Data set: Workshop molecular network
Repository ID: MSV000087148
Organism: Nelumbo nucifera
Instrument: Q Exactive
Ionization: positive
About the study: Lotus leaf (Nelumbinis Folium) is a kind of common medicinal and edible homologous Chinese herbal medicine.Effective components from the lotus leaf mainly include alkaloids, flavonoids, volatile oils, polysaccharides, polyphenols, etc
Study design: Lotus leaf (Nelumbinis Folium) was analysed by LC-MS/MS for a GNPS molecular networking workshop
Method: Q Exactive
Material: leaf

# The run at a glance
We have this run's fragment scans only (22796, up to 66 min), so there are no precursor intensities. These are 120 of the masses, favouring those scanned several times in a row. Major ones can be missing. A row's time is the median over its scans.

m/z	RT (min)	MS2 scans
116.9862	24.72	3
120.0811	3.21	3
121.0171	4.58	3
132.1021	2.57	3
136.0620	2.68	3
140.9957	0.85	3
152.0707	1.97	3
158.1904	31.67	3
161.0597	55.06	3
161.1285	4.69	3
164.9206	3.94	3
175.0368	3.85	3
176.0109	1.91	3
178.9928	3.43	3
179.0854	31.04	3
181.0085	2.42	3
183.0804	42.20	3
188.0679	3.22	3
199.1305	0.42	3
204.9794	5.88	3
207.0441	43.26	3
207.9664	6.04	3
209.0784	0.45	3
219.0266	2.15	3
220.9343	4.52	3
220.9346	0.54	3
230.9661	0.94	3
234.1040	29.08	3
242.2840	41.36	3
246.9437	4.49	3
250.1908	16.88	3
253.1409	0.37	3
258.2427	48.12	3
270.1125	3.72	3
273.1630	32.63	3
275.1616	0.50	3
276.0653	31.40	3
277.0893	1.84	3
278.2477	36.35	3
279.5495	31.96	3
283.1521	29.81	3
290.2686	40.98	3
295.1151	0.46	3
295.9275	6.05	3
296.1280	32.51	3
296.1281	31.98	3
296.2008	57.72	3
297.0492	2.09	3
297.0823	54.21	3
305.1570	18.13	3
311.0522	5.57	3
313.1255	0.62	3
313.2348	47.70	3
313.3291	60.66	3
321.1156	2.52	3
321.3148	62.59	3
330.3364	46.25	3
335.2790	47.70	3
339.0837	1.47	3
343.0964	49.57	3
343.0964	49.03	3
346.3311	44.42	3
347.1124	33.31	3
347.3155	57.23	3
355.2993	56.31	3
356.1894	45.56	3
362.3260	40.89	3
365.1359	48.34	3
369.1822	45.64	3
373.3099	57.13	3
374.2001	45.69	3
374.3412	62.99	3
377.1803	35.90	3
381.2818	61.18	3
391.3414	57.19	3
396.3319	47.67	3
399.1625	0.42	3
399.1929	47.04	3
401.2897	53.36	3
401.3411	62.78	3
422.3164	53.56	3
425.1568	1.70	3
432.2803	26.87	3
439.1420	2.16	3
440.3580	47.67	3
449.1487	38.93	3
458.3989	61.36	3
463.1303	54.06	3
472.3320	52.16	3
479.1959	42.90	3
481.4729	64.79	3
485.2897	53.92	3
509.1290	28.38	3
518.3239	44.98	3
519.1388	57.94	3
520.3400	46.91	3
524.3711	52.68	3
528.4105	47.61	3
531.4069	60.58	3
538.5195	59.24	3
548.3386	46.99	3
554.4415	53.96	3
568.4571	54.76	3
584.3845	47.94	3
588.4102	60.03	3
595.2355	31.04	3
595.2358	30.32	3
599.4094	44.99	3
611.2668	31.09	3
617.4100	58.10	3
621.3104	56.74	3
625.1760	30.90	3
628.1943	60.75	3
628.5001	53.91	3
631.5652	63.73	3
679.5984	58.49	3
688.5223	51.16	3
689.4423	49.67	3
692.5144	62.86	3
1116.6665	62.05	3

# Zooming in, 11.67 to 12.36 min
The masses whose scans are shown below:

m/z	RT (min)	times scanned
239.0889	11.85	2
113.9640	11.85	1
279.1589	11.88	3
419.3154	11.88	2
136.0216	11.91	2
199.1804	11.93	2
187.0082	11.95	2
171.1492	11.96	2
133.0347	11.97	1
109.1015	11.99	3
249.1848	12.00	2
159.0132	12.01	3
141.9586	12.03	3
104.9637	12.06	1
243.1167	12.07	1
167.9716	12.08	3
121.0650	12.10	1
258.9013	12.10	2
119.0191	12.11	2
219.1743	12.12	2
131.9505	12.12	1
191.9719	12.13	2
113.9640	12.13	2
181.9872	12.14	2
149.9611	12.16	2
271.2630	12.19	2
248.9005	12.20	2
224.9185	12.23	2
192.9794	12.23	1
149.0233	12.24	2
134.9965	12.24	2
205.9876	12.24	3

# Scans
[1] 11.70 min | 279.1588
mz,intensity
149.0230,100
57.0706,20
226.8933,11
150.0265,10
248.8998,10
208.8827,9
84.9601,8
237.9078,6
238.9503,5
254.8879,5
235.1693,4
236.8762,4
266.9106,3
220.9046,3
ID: Likely formula C16H22O4 ([M+H]+, ion C16H23O4+). (p = 0.84). Class: Benzene and substituted derivatives.
Annotated peaks:
  m/z 57.0706 C4H9+
  m/z 149.0230 C8H5O3+ (C8H18O lost)
  m/z 235.1693 C15H23O2+ (CO2 lost)
Ranked candidates for C16H22O4 [M+H]+:
  Octyl hydrogen phthalate, CCCCCCCCOC(=O)c1ccccc1C(=O)O: 11%
  Diisobutyl phthalate, CC(C)COC(=O)c1ccccc1C(=O)OCC(C)C: 7%
  MEHP, CCCCC(CC)COC(=O)c1ccccc1C(=O)O: 6%
  Dibutyl phthalate, CCCCOC(=O)c1ccccc1C(=O)OCCCC: 5%
  not listed: 71%

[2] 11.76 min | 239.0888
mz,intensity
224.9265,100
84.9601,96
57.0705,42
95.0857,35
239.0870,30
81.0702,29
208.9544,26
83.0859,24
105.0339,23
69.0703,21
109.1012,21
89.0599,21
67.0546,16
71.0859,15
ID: Fragments with one fitting formula: 109.1012 C8H13+, 95.0857 C7H11+, 89.0599 C4H9O2+, 83.0859 C6H11+, 81.0702 C6H9+, 71.0859 C5H11+, 69.0703 C5H9+, 67.0546 C5H7+. Possible markers: 89.0599 (polyethylene glycol unit). No formula scored well. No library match.

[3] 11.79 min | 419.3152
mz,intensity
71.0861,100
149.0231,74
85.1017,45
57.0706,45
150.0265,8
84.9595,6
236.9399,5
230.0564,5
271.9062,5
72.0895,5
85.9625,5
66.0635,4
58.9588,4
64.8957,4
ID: Likely formula C26H42O4 ([M+H]+, ion C26H43O4+). (p = 0.97). Class: Benzene and substituted derivatives.
Annotated peaks:
  m/z 57.0706 C4H9+
  m/z 71.0861 C5H11+
  m/z 85.1017 C6H13+
  m/z 149.0231 C8H5O3+

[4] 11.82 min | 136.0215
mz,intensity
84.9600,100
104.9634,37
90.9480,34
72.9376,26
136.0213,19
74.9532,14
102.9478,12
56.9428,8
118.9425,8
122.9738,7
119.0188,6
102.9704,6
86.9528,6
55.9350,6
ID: Reads as inorganic or metal-containing ion. (p = 0.80)

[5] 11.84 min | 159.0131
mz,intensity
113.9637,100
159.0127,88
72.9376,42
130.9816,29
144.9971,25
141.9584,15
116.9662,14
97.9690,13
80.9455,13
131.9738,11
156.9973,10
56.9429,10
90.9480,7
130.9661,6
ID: Reads as inorganic or metal-containing ion. (p = 0.80)

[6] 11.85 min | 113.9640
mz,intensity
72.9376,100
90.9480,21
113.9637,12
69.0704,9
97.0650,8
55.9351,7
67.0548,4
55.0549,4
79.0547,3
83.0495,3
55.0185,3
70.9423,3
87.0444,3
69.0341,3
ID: Likely iron adduct ion: FeC2H4NO+. (p = 0.95)

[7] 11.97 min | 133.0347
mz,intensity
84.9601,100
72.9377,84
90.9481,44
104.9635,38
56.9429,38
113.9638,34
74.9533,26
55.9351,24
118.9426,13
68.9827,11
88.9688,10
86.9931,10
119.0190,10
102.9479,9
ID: Precursor loses C2H6O to 86.9931. No formula scored well. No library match.

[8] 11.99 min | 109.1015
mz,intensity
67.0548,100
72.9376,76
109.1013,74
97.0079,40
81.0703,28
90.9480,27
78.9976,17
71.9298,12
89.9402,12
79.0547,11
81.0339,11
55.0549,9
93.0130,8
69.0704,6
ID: Best ion formula, uncertain: C8H13+.

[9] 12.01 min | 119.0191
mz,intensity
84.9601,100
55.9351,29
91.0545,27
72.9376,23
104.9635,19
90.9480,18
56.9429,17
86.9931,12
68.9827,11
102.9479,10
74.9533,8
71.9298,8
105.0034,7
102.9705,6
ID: Reads as inorganic or metal-containing ion. (p = 0.80)

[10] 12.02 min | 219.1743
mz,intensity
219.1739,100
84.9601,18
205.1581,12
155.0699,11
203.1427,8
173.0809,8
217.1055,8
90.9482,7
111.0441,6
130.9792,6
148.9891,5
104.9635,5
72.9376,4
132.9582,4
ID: No formula scored well. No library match.

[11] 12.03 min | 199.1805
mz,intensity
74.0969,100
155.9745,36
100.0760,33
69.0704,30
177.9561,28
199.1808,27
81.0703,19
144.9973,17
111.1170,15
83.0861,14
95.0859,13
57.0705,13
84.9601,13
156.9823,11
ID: Likely formula C11H22N2O ([M+H]+, ion C11H23N2O+). (p = 0.71).
Annotated peaks:
  m/z 57.0705 C4H9+ (C7H14N2O lost)
  m/z 69.0704 C5H9+ (C6H14N2O lost)
  m/z 74.0969 C4H12N+ (C7H11NO lost)
  m/z 81.0703 C6H9+ (C5H14N2O lost)
  m/z 83.0861 C6H11+ (C5H12N2O lost)
  m/z 95.0859 C7H11+ (C4H12N2O lost)
  m/z 100.0760 C5H10NO+ (C6H13N lost)
  m/z 111.1170 C8H15+ (C3H8N2O lost)
  m/z 199.1808 precursor

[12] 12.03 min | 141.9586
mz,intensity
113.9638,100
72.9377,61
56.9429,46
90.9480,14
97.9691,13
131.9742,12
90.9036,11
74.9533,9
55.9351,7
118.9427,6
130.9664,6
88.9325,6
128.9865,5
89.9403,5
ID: Reads as inorganic or metal-containing ion. (p = 0.80)

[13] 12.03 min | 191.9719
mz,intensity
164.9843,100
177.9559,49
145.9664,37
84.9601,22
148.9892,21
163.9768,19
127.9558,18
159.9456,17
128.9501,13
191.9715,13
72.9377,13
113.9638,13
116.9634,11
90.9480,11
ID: Reads as inorganic or metal-containing ion. (p = 0.80)

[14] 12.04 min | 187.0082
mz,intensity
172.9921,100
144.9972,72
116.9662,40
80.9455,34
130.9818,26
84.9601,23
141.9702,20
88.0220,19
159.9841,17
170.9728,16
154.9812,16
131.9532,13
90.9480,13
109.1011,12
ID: Reads as inorganic or metal-containing ion. (p = 0.80)

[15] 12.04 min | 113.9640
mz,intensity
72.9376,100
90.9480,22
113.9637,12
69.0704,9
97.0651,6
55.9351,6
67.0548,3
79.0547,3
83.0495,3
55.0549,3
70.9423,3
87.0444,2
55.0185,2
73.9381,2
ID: Likely iron adduct ion: FeC2H4NO+. (p = 0.95)

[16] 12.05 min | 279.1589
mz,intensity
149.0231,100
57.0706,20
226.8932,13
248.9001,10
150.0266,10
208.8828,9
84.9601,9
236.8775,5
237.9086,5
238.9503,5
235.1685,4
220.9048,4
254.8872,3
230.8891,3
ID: Likely formula C16H22O4 ([M+H]+, ion C16H23O4+). (p = 0.73). Class: Benzene and substituted derivatives.
Annotated peaks:
  m/z 57.0706 C4H9+
  m/z 149.0231 C8H5O3+ (C8H18O lost)
Ranked candidates for C16H22O4 [M+H]+:
  Octyl hydrogen phthalate, CCCCCCCCOC(=O)c1ccccc1C(=O)O: 12%
  MEHP, CCCCC(CC)COC(=O)c1ccccc1C(=O)O: 8%
  Diisobutyl phthalate, CC(C)COC(=O)c1ccccc1C(=O)OCC(C)C: 8%
  Dibutyl phthalate, CCCCOC(=O)c1ccccc1C(=O)OCCCC: 5%
  not listed: 67%

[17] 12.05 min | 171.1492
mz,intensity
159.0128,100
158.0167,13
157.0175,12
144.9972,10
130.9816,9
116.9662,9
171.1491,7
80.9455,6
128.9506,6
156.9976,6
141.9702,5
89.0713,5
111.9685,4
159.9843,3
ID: Best ion formula, uncertain: C9H19N2O+. The call may need more than this one scan. Much of the strong signal is not assigned to this ion.

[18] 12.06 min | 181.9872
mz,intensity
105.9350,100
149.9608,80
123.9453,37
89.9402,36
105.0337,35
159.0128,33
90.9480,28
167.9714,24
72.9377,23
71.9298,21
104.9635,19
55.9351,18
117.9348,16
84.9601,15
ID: Reads as inorganic or metal-containing ion. (p = 0.80)

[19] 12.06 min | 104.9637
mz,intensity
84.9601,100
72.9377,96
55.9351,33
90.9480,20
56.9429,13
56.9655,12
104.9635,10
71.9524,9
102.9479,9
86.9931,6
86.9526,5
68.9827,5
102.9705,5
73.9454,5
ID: Reads as inorganic or metal-containing ion. (p = 0.80)

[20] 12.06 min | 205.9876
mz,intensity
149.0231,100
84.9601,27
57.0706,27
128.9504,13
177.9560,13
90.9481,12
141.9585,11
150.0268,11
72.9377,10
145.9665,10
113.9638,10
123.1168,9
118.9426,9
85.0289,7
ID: Precursor loses C2H4 to 177.9560, C2H4O2 to 145.9665. No formula scored well. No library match.

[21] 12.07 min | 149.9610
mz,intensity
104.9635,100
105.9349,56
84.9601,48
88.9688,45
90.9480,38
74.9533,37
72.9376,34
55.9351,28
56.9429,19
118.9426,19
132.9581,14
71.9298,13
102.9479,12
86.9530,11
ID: Reads as inorganic or metal-containing ion. (p = 0.80)

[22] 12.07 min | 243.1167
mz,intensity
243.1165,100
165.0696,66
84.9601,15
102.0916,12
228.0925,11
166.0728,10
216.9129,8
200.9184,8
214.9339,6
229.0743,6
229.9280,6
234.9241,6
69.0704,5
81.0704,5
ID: Tentatively Triphenylmethanol, OC(c1ccccc1)(c1ccccc1)c1ccccc1 (C19H16O, [M+H-H2O]+). (p = 0.56).
Annotated peaks:
  m/z 165.0696 C13H9+ (C6H6 lost)
  m/z 243.1165 precursor
Ranked candidates:
  Triphenylmethanol, OC(c1ccccc1)(c1ccccc1)c1ccccc1 as [M+H-H2O]+: 56%
  9-phenyl-9H-fluorene, c1ccc(C2c3ccccc3-c3ccccc32)cc1 as [M+H]+: 3%
  not listed: 41%

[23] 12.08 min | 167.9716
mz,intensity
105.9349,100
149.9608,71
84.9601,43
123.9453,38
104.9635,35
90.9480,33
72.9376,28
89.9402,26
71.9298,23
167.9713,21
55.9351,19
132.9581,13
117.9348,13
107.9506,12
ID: Reads as inorganic or metal-containing ion. (p = 0.80)

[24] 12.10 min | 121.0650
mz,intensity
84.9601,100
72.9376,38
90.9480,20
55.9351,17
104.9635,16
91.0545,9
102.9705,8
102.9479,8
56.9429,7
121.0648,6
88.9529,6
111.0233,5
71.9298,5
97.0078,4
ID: Best ion formula, uncertain: C8H9O+. The call may need more than this one scan. Much of the strong signal is not assigned to this ion.

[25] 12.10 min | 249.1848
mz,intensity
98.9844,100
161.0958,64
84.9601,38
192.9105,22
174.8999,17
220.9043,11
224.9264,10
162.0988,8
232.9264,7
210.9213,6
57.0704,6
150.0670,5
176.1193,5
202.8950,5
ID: Likely formula C16H24O2 ([M+H]+, ion C16H25O2+). Much of the strong signal is not assigned to this ion.

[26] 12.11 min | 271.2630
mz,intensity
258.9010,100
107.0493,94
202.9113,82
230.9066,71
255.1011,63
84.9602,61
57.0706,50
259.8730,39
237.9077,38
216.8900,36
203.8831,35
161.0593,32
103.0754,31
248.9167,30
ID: Likely formula C17H34O2 ([M+H]+, ion C17H35O2+). Much of the strong signal is not assigned to this ion.

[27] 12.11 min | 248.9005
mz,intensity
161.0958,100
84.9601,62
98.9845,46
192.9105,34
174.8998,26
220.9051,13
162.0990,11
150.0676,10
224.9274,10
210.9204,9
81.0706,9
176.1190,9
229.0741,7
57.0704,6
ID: Reads as inorganic or metal-containing ion. (p = 0.80)

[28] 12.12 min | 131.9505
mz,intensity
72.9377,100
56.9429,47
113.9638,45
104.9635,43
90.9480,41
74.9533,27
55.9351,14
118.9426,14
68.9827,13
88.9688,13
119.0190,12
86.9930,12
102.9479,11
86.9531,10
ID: Reads as inorganic or metal-containing ion. (p = 0.80)

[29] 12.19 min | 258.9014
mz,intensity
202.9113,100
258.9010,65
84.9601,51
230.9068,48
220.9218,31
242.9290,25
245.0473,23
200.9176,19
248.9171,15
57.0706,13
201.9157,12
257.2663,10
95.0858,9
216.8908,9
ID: Reads as inorganic or metal-containing ion. (p = 0.80)

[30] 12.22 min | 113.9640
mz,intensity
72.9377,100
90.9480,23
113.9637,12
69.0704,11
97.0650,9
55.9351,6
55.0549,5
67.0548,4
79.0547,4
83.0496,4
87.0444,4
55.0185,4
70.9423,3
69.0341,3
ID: Likely iron adduct ion: FeC2H4NO+. (p = 0.95)

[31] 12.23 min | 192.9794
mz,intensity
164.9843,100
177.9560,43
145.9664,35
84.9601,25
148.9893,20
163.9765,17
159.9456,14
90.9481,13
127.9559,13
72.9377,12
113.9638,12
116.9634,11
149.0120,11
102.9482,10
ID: Reads as inorganic or metal-containing ion. (p = 0.80)

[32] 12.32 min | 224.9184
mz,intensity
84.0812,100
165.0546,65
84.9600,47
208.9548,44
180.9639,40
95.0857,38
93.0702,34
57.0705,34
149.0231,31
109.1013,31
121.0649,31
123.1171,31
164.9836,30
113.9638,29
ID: No formula scored well. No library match.

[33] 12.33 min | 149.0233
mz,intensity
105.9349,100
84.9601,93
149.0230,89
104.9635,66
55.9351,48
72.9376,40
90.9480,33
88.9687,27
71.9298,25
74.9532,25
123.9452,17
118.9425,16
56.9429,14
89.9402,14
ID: Ion formula C8H5O3+; adduct and structure open. May be an in-source fragment. Much of the strong signal is not assigned to this ion.

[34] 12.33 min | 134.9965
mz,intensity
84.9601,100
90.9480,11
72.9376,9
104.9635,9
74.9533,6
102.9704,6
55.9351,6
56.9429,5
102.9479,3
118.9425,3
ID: Reads as inorganic or metal-containing ion. (p = 0.80)

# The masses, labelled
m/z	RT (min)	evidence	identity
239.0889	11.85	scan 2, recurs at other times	unlabelled (perhaps background, or a peak's tail)
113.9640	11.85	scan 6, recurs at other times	probably an iron adduct ion (perhaps background, or a peak's tail)
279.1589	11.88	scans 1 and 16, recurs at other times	probably C16H22O4 [M+H]+ (perhaps background, or a peak's tail)
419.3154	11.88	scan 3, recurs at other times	probably C26H42O4 [M+H]+ (perhaps background, or a peak's tail)
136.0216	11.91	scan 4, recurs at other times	probably an inorganic or metal-containing ion (perhaps background, or a peak's tail)
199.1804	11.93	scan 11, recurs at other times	probably C11H22N2O [M+H]+ (perhaps background, or a peak's tail)
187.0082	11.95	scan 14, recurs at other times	probably an inorganic or metal-containing ion (perhaps background, or a peak's tail)
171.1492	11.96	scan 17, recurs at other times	tentatively C9H19N2O+ (the spectrum may be mixed) (perhaps background, or a peak's tail)
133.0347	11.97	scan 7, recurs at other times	unlabelled (perhaps background, or a peak's tail)
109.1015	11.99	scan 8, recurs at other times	tentatively C8H13+ (perhaps background, or a peak's tail)
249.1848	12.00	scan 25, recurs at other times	probably C16H24O2 [M+H]+ (the spectrum may be mixed) (perhaps background, or a peak's tail)
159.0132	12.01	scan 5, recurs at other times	probably an inorganic or metal-containing ion (perhaps background, or a peak's tail)
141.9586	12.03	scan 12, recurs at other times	probably an inorganic or metal-containing ion (perhaps background, or a peak's tail)
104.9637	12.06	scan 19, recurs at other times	probably an inorganic or metal-containing ion (perhaps background, or a peak's tail)
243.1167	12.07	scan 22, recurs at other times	tentatively Triphenylmethanol, C19H16O [M+H-H2O]+ (perhaps background, or a peak's tail)
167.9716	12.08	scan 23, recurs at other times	probably an inorganic or metal-containing ion (perhaps background, or a peak's tail)
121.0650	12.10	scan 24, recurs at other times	tentatively C8H9O+ (the spectrum may be mixed) (perhaps background, or a peak's tail)
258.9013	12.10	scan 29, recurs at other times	probably an inorganic or metal-containing ion (perhaps background, or a peak's tail)
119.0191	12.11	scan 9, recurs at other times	probably an inorganic or metal-containing ion (perhaps background, or a peak's tail)
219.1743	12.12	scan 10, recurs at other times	unlabelled (perhaps background, or a peak's tail)
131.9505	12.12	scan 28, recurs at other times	probably an inorganic or metal-containing ion (perhaps background, or a peak's tail)
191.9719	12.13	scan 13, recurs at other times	probably an inorganic or metal-containing ion (perhaps background, or a peak's tail)
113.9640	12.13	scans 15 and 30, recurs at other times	probably an iron adduct ion (perhaps background, or a peak's tail)
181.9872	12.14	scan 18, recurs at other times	probably an inorganic or metal-containing ion (perhaps background, or a peak's tail)
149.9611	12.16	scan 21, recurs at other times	probably an inorganic or metal-containing ion (perhaps background, or a peak's tail)
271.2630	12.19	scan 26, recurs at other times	probably C17H34O2 [M+H]+ (the spectrum may be mixed) (perhaps background, or a peak's tail)
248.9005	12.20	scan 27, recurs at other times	probably an inorganic or metal-containing ion (perhaps background, or a peak's tail)
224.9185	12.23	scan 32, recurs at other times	unlabelled (perhaps background, or a peak's tail)
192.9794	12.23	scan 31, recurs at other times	probably an inorganic or metal-containing ion (perhaps background, or a peak's tail)
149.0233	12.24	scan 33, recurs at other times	probably C8H5O3+ (the spectrum may be mixed) (perhaps background, or a peak's tail)
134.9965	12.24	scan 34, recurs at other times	probably an inorganic or metal-containing ion (perhaps background, or a peak's tail)
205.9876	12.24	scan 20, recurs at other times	unlabelled (perhaps background, or a peak's tail)